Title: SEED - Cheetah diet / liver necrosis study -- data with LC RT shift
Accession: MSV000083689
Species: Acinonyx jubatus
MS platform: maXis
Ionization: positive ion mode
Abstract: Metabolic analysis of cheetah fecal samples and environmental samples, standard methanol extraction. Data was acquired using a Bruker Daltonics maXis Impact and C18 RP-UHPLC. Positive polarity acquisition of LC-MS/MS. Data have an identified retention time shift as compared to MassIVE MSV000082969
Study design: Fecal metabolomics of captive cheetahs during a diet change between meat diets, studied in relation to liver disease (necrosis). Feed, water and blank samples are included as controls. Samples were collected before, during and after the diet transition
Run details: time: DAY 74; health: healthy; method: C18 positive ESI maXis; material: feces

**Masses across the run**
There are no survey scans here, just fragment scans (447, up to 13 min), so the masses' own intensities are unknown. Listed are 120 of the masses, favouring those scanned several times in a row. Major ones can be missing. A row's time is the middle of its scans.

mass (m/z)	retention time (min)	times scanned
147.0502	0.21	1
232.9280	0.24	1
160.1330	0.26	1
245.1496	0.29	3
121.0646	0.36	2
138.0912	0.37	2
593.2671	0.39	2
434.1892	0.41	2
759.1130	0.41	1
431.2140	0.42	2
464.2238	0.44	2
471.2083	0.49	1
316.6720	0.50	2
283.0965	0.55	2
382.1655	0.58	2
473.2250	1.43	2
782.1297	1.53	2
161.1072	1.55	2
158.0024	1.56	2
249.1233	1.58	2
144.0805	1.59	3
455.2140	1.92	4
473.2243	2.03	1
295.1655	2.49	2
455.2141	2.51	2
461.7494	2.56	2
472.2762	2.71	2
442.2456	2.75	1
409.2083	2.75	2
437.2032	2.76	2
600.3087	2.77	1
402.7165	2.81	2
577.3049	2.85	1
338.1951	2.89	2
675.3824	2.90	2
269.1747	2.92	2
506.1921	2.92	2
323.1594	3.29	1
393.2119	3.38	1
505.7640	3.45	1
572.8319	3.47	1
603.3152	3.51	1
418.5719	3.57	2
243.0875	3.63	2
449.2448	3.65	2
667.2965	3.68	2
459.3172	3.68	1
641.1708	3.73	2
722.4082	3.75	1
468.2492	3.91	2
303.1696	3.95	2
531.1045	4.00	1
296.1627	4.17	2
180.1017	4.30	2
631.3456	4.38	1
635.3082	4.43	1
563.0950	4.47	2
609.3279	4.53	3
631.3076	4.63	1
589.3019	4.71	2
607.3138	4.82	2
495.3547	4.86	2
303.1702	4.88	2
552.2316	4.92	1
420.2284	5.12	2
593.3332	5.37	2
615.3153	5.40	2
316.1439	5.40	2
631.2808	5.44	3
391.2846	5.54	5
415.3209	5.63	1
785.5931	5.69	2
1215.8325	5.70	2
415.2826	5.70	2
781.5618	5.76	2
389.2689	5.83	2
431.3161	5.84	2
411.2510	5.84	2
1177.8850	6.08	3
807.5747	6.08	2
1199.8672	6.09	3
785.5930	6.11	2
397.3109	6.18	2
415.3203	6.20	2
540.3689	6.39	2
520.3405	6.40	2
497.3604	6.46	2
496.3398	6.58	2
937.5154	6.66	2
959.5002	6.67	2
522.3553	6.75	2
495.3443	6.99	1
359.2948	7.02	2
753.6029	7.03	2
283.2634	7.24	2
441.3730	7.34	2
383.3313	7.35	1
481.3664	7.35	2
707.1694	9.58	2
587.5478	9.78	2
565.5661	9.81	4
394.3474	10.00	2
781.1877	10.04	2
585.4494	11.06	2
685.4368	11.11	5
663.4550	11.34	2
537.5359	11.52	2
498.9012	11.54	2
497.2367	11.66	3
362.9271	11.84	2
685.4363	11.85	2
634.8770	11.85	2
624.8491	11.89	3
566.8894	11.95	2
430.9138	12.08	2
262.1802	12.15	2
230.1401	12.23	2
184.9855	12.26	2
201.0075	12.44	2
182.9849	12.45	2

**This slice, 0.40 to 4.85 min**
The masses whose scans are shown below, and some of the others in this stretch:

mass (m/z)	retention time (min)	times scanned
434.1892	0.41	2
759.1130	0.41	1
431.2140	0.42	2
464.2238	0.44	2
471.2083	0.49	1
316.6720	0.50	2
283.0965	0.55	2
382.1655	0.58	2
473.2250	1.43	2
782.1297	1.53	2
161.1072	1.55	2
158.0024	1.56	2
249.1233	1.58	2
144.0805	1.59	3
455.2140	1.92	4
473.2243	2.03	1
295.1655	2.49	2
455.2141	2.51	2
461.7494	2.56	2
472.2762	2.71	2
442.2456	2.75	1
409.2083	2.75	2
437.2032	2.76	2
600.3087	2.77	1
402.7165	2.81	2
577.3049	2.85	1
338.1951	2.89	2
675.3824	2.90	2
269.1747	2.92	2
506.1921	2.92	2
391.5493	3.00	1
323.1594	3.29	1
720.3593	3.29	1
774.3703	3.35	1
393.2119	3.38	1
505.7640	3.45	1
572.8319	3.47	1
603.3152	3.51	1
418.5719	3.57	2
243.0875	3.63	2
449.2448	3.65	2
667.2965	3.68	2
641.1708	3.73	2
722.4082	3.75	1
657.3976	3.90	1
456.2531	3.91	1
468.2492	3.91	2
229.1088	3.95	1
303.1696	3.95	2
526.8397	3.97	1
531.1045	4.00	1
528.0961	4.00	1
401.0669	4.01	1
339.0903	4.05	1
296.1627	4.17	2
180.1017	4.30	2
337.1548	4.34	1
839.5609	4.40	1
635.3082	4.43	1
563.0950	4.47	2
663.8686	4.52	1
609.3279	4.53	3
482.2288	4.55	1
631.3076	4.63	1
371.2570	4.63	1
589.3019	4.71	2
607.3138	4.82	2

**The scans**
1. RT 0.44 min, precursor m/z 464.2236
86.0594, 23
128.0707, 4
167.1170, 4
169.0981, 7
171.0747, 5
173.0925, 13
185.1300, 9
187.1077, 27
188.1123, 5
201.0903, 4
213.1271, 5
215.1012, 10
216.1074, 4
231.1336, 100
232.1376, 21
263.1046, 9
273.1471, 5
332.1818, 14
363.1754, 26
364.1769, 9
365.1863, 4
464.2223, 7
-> Losses from the precursor: C5H8O4 to 332.1818. Fragments with one fitting formula: 86.0594 C4H8NO+. Formula: undetermined. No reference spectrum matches.

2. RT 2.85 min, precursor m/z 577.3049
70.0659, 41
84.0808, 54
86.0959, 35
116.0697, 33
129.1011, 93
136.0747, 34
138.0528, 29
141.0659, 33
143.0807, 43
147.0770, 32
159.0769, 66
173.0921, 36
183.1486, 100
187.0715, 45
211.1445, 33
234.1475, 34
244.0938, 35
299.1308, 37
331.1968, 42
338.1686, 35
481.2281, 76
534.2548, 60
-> Fragments with one fitting formula: 173.0921 C7H13N2O3+, 159.0769 C6H11N2O3+, 141.0659 C6H9N2O2+, 86.0959 C5H12N+, 84.0808 C5H10N+. Formula: undetermined. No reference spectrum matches.

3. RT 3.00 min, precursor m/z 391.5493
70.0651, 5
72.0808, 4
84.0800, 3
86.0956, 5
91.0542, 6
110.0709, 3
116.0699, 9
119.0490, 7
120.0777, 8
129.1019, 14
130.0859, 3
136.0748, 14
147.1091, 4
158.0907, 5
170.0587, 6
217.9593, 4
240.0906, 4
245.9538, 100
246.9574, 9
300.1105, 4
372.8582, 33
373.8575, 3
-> Fragments with one fitting formula: 129.1019 C6H13N2O+, 116.0699 C5H10NO2+, 91.0542 C7H7+. Formula: undetermined. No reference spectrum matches.

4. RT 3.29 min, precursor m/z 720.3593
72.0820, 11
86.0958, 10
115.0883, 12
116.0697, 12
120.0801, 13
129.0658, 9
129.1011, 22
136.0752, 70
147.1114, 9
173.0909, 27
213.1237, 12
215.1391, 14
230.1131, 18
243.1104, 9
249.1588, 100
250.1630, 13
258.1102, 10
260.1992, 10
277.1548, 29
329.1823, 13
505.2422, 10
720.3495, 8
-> Fragments with one fitting formula: 136.0752 C8H10NO+, 129.0658 C5H9N2O2+, 120.0801 C8H10N+, 86.0958 C5H12N+. Formula: undetermined. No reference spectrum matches.

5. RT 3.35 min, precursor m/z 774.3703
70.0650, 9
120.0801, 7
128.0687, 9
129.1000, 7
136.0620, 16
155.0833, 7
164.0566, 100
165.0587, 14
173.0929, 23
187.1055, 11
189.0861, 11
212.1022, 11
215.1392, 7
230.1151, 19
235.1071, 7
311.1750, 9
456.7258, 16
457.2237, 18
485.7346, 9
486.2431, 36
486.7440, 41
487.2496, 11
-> C36H52N7O12+; most likely C36H51N7O12 as [M+H]+. No structure assigned. This scan alone may not settle the call.
Annotated peaks:
- 70.0650 C4H8N+
- 120.0801 C8H10N+
- 136.0620 C5H6N5+
- 164.0566 C6H6N5O+
- 189.0861 C7H13N2O4+
- 212.1022 C9H14N3O3+
- 215.1392 C10H19N2O3+
- 230.1151 C10H12N7+
- 235.1071 C12H15N2O3+
- 311.1750 C19H23N2O2+

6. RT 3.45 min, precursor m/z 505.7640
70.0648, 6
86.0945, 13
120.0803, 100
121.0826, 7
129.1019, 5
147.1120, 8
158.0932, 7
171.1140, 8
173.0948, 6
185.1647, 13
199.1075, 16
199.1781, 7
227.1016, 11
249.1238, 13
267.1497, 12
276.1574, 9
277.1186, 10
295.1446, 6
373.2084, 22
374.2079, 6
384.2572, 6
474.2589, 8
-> Fragments with one fitting formula: 129.1019 C6H13N2O+, 120.0803 C8H10N+, 70.0648 C4H8N+. Formula: undetermined. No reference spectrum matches.

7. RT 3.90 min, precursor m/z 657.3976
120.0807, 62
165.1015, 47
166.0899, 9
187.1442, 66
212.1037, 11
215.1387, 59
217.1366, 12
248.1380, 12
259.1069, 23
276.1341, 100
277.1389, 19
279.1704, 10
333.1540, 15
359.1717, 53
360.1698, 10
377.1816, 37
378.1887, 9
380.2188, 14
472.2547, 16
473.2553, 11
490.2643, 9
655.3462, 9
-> Fragments with one fitting formula: 120.0807 C8H10N+. Formula: undetermined. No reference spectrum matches.

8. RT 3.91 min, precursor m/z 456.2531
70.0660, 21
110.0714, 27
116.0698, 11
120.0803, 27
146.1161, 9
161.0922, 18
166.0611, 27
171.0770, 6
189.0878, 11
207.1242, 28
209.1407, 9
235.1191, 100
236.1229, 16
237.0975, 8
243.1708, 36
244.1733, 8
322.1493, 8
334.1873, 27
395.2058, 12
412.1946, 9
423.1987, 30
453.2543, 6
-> Fragments with one fitting formula: 161.0922 C6H13N2O3+, 120.0803 C8H10N+, 110.0714 C5H8N3+. Formula: undetermined. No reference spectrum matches.

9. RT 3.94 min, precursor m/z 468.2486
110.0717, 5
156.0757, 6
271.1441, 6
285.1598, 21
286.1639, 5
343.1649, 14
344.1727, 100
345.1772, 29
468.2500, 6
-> Ion formula probably C26H34N3O5+. May be an in-source fragment.
Annotated peaks:
- 110.0717 C5H8N3+
- 156.0757 C6H10N3O2+
- 271.1441 C16H19N2O2+ loss of C10H15NO3
- 285.1598 C17H21N2O2+ loss of C9H13NO3
- 343.1649 C19H23N2O4+ loss of C7H11NO
- 344.1727 C19H24N2O4+•
- 468.2500 C26H34N3O5+ precursor

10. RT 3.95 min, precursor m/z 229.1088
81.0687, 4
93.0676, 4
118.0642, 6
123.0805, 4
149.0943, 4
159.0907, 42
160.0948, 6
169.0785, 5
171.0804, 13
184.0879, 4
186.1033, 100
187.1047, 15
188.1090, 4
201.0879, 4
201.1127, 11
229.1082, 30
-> Ion formula probably C12H13N4O+. This spectrum alone may not be enough to confirm it.
Annotated peaks:
- 118.0642 C8H8N+ loss of C4H5N3O
- 123.0805 C8H11O+ loss of C4H2N4
- 159.0907 C10H11N2+ loss of C2H2N2O
- 186.1033 C11H12N3+ loss of HNCO
- 201.1127 C11H13N4+ loss of CO
- 229.1082 C12H13N4O+ precursor

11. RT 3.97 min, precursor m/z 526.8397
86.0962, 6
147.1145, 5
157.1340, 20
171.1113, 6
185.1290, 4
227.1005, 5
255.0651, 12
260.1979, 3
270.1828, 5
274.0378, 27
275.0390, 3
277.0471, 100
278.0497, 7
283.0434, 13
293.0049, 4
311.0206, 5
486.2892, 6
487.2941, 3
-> Fragments with one fitting formula: 157.1340 C8H17N2O+, 86.0962 C5H12N+. Formula: undetermined. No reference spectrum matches.

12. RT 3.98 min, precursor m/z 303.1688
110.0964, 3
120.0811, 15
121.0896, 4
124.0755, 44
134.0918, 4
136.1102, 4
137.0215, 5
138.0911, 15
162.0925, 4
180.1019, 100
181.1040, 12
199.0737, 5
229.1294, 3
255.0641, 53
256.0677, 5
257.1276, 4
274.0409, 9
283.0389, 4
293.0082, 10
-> Ion formula probably C17H23N2O3+.
Annotated peaks:
- 120.0811 C8H10N+ loss of C9H13NO3
- 124.0755 C7H10NO+ loss of C10H13NO2
- 138.0911 C8H12NO+ loss of C9H11NO2
- 180.1019 C10H14NO2+ loss of C7H9NO
- 257.1276 C15H17N2O2+ loss of C2H6O

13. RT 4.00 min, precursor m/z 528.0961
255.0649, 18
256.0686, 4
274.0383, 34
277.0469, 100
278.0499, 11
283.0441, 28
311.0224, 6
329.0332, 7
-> Ranked ion formulas (unconfirmed): C25H22NO10S+, score 0.24. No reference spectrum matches.

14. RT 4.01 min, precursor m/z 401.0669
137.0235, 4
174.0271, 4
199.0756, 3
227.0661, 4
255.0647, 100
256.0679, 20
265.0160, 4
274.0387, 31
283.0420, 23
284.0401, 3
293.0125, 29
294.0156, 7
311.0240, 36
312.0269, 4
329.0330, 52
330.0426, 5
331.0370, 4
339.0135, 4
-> Likely siloxane background ion. This scan alone may not settle the call.

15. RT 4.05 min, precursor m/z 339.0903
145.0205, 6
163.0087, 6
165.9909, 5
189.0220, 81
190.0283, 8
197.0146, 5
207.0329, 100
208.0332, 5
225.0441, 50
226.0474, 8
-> Likely siloxane background ion.

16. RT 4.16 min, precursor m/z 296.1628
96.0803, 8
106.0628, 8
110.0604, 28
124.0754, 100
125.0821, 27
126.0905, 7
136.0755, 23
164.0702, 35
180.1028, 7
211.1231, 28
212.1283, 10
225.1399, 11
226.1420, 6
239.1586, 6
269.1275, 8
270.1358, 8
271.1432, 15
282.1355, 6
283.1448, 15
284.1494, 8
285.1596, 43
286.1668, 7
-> Fragments with one fitting formula: 136.0755 C8H10NO+, 125.0821 C5H9N4+, 124.0754 C7H10NO+, 110.0604 C6H8NO+, 96.0803 C6H10N+. Formula: undetermined. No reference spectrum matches.

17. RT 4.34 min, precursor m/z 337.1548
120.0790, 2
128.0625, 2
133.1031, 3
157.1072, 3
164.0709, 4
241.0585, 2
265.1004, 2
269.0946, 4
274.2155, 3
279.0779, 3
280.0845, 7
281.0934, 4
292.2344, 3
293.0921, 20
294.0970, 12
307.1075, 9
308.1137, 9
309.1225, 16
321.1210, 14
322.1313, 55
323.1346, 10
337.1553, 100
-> C20H21N2O3+; most likely C20H20N2O3 as [M+H]+. No structure assigned.
Annotated peaks:
- 164.0709 C9H10NO2+ loss of C11H11NO
- 280.0845 C16H12N2O3+•
- 293.0921 C17H13N2O3+ loss of C3H8
- 307.1075 C18H15N2O3+ loss of C2H6
- 309.1225 C18H17N2O3+ loss of C2H4
- 322.1313 C19H18N2O3+•
- 337.1553 C20H21N2O3+ precursor

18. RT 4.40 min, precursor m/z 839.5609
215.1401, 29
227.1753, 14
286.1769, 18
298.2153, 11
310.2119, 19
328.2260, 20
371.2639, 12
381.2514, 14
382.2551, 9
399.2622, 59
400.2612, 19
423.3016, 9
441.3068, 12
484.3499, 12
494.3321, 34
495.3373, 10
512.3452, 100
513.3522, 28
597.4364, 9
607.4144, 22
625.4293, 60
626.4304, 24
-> Ion formula probably C48H80NaO10+. This scan alone may not settle the call.

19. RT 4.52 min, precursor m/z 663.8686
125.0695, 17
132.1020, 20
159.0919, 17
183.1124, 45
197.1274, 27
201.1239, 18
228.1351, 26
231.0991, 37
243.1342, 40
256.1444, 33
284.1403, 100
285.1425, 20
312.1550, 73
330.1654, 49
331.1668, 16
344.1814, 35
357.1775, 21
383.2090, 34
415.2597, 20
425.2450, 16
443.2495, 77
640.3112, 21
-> Fragments with one fitting formula: 159.0919 C10H11N2+, 132.1020 C6H14NO2+. Formula: undetermined. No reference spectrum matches.

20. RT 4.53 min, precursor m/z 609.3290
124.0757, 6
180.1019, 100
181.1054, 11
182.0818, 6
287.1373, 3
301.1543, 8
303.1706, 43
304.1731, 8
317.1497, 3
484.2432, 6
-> C33H45N4O7+; most likely C33H44N4O7 as [M+H]+. No structure assigned.
Annotated peaks:
- 124.0757 C7H10NO+
- 180.1019 C10H14NO2+
- 182.0818 C9H12NO3+
- 301.1543 C17H21N2O3+
- 303.1706 C17H23N2O3+
- 484.2432 C26H34N3O6+ loss of C7H11NO

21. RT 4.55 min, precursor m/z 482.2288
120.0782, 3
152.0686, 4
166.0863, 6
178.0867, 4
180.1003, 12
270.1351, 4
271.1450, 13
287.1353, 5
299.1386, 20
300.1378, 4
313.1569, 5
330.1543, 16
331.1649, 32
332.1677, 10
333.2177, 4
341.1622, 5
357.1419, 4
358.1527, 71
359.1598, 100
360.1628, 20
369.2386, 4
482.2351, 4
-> C26H32N3O6+; most likely C26H31N3O6 as [M+H]+. No structure assigned.
Annotated peaks:
- 166.0863 C9H12NO2+
- 299.1386 C17H19N2O3+ loss of C9H13NO3
- 331.1649 C18H23N2O4+ loss of C8H9NO2
- 358.1527 C19H22N2O5+•
- 359.1598 C19H23N2O5+ loss of C7H9NO

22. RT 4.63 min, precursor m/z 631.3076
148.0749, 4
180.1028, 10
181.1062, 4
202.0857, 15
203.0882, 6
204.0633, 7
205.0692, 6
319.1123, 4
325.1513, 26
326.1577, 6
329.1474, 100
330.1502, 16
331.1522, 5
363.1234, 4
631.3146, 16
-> Ion formula probably C33H44N4NaO7+.
Ranked candidates for C33H44N4O7 [M+Na]+:
- CCC1=C(C)C(Cc2[nH]c(Cc3[nH]c(CC4NC(=O)C(C)=C4CCO)c(C)c3CCC(=O)O)c(CCC(=O)O)c2C)NC1=O, p=0.25
- something else, p=0.75
Annotated peaks:
- 148.0749 C9H10NO+
- 202.0857 C12H12NO2+
- 204.0633 C9H11NNaO3+
- 205.0692 C7H10N4NaO2+
- 329.1474 C16H22N2NaO4+
- 363.1234 C22H19O5+
- 631.3146 C33H44N4NaO7+ precursor

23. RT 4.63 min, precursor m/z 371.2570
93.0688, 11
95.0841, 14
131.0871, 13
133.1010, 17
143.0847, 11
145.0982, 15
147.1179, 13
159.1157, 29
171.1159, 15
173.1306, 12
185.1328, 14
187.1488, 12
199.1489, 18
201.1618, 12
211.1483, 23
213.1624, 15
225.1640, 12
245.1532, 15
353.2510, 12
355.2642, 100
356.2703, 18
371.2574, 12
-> Ion formula probably C24H35O3+.

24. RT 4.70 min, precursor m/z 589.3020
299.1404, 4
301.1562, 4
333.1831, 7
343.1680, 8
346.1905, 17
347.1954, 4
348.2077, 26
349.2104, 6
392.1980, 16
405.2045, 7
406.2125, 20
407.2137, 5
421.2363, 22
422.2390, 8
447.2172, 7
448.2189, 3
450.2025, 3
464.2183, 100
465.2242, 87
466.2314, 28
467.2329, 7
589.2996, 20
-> C33H41N4O6+; most likely C33H40N4O6 as [M+H]+. No structure assigned.
Ranked candidates for C33H40N4O6 [M+H]+:
- CC=C1C(=CC2=NC(=Cc3[nH]c(CC4NC(=O)C(CC)=C4C)c(C)c3CCC(=O)O)C(CCC(=O)O)=C2C)NC(=O)C1C (in silico), p=0.13
- something else, p=0.87
Annotated peaks:
- 343.1680 C24H23O2+
- 346.1905 C22H24N3O+
- 348.2077 C22H26N3O+
- 406.2125 C24H28N3O3+ loss of C9H13NO3
- 421.2363 C27H33O4+ loss of C6H8N4O2
- 447.2172 C28H31O5+ loss of C5H10N4O
- 464.2183 C26H30N3O5+ loss of C7H11NO
- 465.2242 C26H31N3O5+•
- 466.2314 C26H32N3O5+ loss of C7H9NO
- 589.2996 C33H41N4O6+ precursor

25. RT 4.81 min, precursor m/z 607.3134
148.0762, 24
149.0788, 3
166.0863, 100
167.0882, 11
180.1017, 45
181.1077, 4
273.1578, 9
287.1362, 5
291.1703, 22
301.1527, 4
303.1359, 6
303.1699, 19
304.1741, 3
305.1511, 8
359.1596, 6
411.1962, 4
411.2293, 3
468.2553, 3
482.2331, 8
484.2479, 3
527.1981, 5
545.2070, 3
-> Ion formula probably C33H43N4O7+.
Annotated peaks:
- 148.0762 C9H10NO+
- 166.0863 C9H12NO2+
- 180.1017 C10H14NO2+
- 291.1703 C16H23N2O3+
- 303.1699 C17H23N2O3+
- 359.1596 C19H23N2O5+
- 482.2331 C31H32NO4+

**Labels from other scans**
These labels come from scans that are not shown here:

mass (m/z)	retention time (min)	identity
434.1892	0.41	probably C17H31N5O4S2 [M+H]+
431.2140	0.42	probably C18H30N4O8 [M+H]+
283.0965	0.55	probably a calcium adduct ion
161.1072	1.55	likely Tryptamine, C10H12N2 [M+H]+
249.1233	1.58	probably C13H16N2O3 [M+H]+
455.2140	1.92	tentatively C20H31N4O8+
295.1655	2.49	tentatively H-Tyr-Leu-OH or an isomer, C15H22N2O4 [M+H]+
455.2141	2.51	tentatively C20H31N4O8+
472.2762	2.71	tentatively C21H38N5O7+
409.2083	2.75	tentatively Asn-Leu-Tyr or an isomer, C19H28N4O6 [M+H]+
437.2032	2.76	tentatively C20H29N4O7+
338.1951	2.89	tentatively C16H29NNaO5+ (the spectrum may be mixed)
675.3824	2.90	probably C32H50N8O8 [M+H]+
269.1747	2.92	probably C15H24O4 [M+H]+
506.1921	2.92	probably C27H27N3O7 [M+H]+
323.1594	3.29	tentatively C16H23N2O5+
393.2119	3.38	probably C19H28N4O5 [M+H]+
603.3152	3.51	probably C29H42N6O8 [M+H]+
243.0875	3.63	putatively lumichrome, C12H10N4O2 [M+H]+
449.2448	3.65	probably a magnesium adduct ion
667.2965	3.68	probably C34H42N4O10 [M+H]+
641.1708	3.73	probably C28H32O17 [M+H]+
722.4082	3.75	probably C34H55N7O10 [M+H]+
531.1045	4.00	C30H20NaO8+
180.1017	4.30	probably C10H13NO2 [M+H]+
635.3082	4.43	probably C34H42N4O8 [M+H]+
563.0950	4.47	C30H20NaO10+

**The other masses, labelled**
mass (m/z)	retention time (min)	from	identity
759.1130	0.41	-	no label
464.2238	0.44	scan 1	no label
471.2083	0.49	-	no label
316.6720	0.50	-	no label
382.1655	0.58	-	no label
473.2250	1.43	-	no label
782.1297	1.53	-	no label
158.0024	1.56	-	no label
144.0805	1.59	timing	probably [M+H-NH3]+ of the molecule that gives 161.1072 (likely Tryptamine)
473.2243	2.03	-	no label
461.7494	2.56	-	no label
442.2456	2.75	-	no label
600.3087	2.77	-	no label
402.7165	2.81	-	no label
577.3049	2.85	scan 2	no label
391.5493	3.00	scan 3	no label
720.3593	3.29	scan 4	no label
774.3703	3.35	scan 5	probably C36H51N7O12 [M+H]+
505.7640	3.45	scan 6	no label
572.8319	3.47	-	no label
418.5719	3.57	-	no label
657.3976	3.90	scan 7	no label
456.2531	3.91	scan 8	no label
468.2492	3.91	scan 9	tentatively C26H34N3O5+
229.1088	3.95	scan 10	tentatively C12H13N4O+
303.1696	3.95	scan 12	tentatively C17H23N2O3+
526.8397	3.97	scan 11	no label
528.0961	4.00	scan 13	no label
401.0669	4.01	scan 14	probably a siloxane background ion
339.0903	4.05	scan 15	probably a siloxane background ion
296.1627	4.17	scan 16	no label
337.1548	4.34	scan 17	probably C20H20N2O3 [M+H]+
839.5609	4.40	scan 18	tentatively C48H80NaO10+
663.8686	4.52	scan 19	no label
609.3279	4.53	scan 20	probably C33H44N4O7 [M+H]+
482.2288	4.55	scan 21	probably C26H31N3O6 [M+H]+
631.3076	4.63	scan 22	tentatively C33H44N4NaO7+
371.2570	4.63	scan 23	tentatively C24H35O3+
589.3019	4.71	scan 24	probably C33H40N4O6 [M+H]+
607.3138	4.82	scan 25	tentatively C33H43N4O7+

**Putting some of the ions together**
- At 1.55 min, 2 masses probably come from one molecule, likely Tryptamine (C10H12N2): 161.1072 [M+H]+ and 144.0805 [M+H-NH3]+.